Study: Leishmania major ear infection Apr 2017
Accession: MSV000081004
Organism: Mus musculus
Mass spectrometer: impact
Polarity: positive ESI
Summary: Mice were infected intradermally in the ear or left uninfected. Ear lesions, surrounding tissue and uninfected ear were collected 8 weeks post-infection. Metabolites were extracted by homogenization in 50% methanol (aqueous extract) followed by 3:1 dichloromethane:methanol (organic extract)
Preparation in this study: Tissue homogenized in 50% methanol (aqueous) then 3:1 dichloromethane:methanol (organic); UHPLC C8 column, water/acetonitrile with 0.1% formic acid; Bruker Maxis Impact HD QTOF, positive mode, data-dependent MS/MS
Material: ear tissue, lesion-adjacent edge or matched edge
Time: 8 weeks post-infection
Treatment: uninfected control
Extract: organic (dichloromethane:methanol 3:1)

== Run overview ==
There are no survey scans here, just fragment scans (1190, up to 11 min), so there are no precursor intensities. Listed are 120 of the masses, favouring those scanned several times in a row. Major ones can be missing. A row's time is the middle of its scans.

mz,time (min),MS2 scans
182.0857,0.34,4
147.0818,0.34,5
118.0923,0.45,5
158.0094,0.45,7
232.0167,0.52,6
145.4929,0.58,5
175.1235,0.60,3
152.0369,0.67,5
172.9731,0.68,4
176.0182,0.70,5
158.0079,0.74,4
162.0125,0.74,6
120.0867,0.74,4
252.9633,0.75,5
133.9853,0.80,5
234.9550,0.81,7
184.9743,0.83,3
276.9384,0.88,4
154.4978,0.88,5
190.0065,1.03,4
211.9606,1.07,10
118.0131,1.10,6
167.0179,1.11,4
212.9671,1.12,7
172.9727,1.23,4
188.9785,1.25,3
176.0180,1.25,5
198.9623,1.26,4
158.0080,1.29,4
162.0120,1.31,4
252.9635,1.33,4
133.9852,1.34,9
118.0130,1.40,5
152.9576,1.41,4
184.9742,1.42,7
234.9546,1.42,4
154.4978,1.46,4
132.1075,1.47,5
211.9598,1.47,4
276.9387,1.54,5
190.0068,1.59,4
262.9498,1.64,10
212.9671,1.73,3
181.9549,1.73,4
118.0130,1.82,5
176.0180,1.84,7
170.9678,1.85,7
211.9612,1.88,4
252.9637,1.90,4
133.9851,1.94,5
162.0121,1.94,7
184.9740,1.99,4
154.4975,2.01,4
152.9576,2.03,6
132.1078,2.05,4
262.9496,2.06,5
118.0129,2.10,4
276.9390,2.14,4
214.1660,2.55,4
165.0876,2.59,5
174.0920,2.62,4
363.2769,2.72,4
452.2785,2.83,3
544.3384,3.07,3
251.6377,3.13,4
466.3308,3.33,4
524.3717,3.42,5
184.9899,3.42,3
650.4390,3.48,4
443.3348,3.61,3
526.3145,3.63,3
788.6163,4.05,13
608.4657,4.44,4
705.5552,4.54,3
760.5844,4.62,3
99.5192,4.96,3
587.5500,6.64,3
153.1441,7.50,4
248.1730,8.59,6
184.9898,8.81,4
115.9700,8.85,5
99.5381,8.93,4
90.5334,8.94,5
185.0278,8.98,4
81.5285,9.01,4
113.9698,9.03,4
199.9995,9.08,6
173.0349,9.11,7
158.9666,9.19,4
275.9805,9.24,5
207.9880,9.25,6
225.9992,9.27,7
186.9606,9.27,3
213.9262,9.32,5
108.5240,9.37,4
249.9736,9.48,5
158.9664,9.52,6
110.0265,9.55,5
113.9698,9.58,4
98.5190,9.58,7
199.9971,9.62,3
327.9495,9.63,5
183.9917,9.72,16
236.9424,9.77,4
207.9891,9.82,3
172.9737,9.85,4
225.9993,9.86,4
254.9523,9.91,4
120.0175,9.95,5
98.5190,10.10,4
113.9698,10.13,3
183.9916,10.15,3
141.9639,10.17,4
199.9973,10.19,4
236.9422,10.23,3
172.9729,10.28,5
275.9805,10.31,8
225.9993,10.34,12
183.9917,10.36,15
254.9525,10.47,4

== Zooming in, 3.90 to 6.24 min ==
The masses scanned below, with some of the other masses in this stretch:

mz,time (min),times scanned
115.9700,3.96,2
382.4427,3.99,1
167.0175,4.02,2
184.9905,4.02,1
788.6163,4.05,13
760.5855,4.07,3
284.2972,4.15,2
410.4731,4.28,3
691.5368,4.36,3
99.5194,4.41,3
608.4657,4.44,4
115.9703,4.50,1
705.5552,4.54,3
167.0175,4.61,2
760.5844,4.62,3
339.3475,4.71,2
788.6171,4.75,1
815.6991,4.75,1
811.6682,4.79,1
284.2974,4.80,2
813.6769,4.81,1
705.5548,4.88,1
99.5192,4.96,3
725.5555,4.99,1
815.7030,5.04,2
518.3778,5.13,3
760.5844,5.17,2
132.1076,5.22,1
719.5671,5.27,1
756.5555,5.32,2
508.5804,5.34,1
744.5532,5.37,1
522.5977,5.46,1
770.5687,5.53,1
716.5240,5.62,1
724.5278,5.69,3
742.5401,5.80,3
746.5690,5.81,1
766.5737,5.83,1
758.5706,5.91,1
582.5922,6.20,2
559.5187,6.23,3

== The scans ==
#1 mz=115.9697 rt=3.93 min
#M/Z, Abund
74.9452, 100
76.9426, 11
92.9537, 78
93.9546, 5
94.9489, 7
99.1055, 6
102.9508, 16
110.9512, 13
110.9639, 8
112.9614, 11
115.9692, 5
Likely inorganic or metal-containing ion. Confidence 0.80.

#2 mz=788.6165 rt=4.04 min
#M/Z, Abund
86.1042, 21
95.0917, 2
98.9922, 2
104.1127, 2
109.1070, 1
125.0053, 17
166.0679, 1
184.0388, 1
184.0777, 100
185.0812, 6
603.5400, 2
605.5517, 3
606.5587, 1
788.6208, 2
Ion C44H87NO8P+, likely [M+H]+ of C44H86NO8P; structure open. Confidence 0.94.
Assigned peaks: m/z 184.0777 C12H10NO+; m/z 788.6208 C44H87NO8P+ precursor

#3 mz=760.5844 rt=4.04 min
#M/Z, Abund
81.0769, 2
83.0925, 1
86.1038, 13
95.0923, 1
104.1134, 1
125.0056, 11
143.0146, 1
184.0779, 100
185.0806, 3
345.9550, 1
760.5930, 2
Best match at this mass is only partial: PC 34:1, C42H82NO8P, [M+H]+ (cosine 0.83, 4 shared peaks).

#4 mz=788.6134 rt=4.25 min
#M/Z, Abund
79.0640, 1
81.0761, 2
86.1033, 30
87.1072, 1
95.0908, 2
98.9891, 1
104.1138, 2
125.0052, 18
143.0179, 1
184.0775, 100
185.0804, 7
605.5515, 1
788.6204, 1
Likely the lipid PC 36:1 (C44H86NO8P, [M+H]+). This scan alone may not settle the call. Confidence 0.76.
Assigned peaks: m/z 184.0775 C12H10NO+; m/z 788.6204 C44H87NO8P+ precursor

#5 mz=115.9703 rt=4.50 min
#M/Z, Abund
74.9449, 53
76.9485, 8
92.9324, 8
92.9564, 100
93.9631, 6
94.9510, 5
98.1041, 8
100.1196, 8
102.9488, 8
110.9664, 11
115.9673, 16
Likely inorganic or metal-containing ion. Confidence 0.80.

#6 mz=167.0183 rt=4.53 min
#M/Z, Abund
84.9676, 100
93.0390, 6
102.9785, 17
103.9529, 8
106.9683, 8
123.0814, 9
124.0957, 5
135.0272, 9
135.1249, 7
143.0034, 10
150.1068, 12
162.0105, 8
Likely inorganic or metal-containing ion. This scan alone may not settle the call. Confidence 0.65.

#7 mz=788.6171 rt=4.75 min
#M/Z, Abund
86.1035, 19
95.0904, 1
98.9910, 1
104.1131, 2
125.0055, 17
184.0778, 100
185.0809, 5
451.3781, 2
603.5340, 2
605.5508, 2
Likely the lipid PC 36:1 (C44H86NO8P, [M+H]+). Confidence 0.89.
Assigned peaks: m/z 184.0778 C12H10NO+

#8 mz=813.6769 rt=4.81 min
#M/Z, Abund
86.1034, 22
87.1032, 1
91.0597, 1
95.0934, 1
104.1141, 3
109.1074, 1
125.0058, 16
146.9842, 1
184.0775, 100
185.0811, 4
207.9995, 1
Ion formula probably C47H94N2O6P+. This scan alone may not settle the call. Confidence 0.60.
Assigned peaks: m/z 184.0775 C12H10NO+

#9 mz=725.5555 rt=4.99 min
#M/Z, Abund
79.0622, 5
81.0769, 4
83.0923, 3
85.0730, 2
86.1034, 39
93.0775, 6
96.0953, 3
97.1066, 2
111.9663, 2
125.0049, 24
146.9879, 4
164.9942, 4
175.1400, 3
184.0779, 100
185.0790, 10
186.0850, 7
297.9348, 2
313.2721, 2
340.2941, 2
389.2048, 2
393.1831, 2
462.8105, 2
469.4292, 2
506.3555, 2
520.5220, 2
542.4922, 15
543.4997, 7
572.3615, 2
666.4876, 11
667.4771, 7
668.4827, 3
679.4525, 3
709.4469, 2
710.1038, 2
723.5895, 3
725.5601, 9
Ion formula probably C41H78N2O6P+. Confidence 0.65.
Assigned peaks: m/z 184.0779 C12H10NO+; m/z 666.4876 C38H69NO6P+; m/z 725.5601 C41H78N2O6P+ precursor

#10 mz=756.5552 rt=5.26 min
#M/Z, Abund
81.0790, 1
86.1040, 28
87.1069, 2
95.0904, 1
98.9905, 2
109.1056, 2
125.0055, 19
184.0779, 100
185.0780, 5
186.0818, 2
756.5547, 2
Ion C42H79NO8P+, likely [M+H]+ of C42H78NO8P; structure open. This scan alone may not settle the call. Confidence 0.84.
Assigned peaks: m/z 184.0779 C12H10NO+; m/z 756.5547 C42H79NO8P+ precursor

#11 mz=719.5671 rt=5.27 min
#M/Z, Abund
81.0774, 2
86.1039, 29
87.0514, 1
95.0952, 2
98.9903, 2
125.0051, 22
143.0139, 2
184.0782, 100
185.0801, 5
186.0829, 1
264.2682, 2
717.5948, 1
Ion formula probably C39H80N2O7P+. This scan alone may not settle the call. Confidence 0.67.
Assigned peaks: m/z 184.0782 C12H10NO+

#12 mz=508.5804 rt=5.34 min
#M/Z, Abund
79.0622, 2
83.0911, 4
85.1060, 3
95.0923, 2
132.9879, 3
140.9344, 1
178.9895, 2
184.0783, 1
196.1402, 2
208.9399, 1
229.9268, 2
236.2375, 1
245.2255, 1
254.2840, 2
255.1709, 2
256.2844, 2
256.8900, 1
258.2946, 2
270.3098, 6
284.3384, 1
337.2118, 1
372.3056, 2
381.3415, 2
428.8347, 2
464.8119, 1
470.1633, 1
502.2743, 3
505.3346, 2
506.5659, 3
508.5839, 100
Ion formula probably C35H74N+. This scan alone may not settle the call.

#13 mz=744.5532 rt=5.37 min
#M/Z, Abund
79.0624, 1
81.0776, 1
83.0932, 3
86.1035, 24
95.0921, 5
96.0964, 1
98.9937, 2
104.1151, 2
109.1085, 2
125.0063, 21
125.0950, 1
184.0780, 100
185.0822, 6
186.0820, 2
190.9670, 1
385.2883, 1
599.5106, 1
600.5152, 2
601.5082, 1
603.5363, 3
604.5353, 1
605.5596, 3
Ion formula probably C41H79NO8P+.
Assigned peaks: m/z 184.0780 C12H10NO+

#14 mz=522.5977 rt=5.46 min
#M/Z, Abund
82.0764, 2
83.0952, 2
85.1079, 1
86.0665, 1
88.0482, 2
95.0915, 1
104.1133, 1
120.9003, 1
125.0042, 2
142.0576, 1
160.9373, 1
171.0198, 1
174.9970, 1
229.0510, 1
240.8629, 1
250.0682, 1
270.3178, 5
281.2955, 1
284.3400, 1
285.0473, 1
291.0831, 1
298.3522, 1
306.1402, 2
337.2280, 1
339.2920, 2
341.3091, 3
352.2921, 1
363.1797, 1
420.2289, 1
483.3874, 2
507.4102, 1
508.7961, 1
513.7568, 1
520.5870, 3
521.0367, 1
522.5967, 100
Ion formula probably C36H76N+.

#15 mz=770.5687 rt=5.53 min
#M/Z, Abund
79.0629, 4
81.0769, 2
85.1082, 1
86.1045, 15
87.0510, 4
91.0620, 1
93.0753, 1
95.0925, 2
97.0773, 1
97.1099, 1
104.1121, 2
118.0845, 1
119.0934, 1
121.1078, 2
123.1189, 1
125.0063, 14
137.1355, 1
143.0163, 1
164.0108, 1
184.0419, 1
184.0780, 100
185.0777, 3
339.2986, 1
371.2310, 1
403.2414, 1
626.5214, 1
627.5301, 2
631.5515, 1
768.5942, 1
Ion C43H81NO8P+, likely [M+H]+ of C43H80NO8P; structure open. Confidence 0.93. Likely class: Glycerophospholipids.
Assigned peaks: m/z 184.0780 C12H10NO+

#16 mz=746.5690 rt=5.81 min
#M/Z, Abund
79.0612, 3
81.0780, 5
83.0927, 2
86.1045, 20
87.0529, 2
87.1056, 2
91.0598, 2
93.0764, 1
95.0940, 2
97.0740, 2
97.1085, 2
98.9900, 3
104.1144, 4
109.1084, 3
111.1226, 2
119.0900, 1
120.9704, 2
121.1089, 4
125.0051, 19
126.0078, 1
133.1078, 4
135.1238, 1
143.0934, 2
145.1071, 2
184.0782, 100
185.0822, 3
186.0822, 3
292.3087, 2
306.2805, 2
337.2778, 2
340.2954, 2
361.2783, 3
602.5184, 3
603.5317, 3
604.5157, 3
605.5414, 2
Ion C41H81NO8P+, likely [M+H]+ of C41H80NO8P; structure open. Confidence 0.99.
Assigned peaks: m/z 184.0782 C12H10NO+

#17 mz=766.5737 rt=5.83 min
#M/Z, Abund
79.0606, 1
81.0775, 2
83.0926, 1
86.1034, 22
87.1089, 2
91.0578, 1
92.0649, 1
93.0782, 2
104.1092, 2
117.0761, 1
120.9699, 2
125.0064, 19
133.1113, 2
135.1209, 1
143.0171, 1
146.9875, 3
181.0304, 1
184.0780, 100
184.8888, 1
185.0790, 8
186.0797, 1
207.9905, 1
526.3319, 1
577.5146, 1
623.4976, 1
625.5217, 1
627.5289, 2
Composition C44H81NO7P+; not identified further. This scan alone may not settle the call. Confidence 0.93.
Assigned peaks: m/z 184.0780 C12H10NO+

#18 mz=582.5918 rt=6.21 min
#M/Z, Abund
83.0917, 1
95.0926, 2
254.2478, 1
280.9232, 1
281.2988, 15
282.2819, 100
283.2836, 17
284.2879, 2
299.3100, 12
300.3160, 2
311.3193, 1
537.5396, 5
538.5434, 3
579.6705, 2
Likely N-[2-(hexadecanoylamino)ethyl]octadecanamide, CCCCCCCCCCCCCCCCCC(=O)NCCNC(=O)CCCCCCCCCCCCCCC or a close isomer (C36H72N2O2, [M+NH4]+). Confidence 0.71.
Assigned peaks: m/z 281.2988 C18H37N2+; m/z 282.2819 C18H36NO+; m/z 537.5396 C34H69N2O2+

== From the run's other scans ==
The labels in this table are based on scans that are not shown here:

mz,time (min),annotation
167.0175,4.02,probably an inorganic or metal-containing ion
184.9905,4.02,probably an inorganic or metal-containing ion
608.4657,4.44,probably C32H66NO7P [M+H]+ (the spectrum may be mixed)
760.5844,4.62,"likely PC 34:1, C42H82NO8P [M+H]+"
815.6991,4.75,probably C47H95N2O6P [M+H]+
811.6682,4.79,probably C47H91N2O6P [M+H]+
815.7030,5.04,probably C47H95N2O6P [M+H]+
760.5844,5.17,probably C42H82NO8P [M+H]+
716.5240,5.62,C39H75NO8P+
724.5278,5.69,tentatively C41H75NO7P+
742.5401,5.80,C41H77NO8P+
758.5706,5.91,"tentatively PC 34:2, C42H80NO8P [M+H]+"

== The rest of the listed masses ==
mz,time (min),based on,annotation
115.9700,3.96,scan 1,probably an inorganic or metal-containing ion
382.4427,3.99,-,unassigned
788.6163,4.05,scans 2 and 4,"likely PC 36:1, C44H86NO8P [M+H]+"
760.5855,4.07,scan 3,unassigned
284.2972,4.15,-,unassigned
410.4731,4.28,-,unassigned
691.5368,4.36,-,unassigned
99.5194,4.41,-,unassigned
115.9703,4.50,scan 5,probably an inorganic or metal-containing ion
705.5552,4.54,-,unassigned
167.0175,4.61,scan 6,probably an inorganic or metal-containing ion
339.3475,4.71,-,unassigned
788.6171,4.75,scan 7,"likely PC 36:1, C44H86NO8P [M+H]+"
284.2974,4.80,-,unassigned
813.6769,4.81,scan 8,tentatively C47H94N2O6P+
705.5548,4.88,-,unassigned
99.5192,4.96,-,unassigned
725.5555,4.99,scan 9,tentatively C41H78N2O6P+
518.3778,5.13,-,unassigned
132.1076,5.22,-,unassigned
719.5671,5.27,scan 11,tentatively C39H80N2O7P+
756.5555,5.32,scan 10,probably C42H78NO8P [M+H]+
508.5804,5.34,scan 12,tentatively C35H74N+
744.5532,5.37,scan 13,tentatively C41H79NO8P+
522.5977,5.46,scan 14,tentatively C36H76N+
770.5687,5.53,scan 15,probably C43H80NO8P [M+H]+
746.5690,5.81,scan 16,probably C41H80NO8P [M+H]+
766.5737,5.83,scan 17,probably C44H81NO7P+
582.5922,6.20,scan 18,"likely N-[2-(hexadecanoylamino)ethyl]octadecanamide or an isomer, C36H72N2O2 [M+NH4]+, usually a lab contaminant"
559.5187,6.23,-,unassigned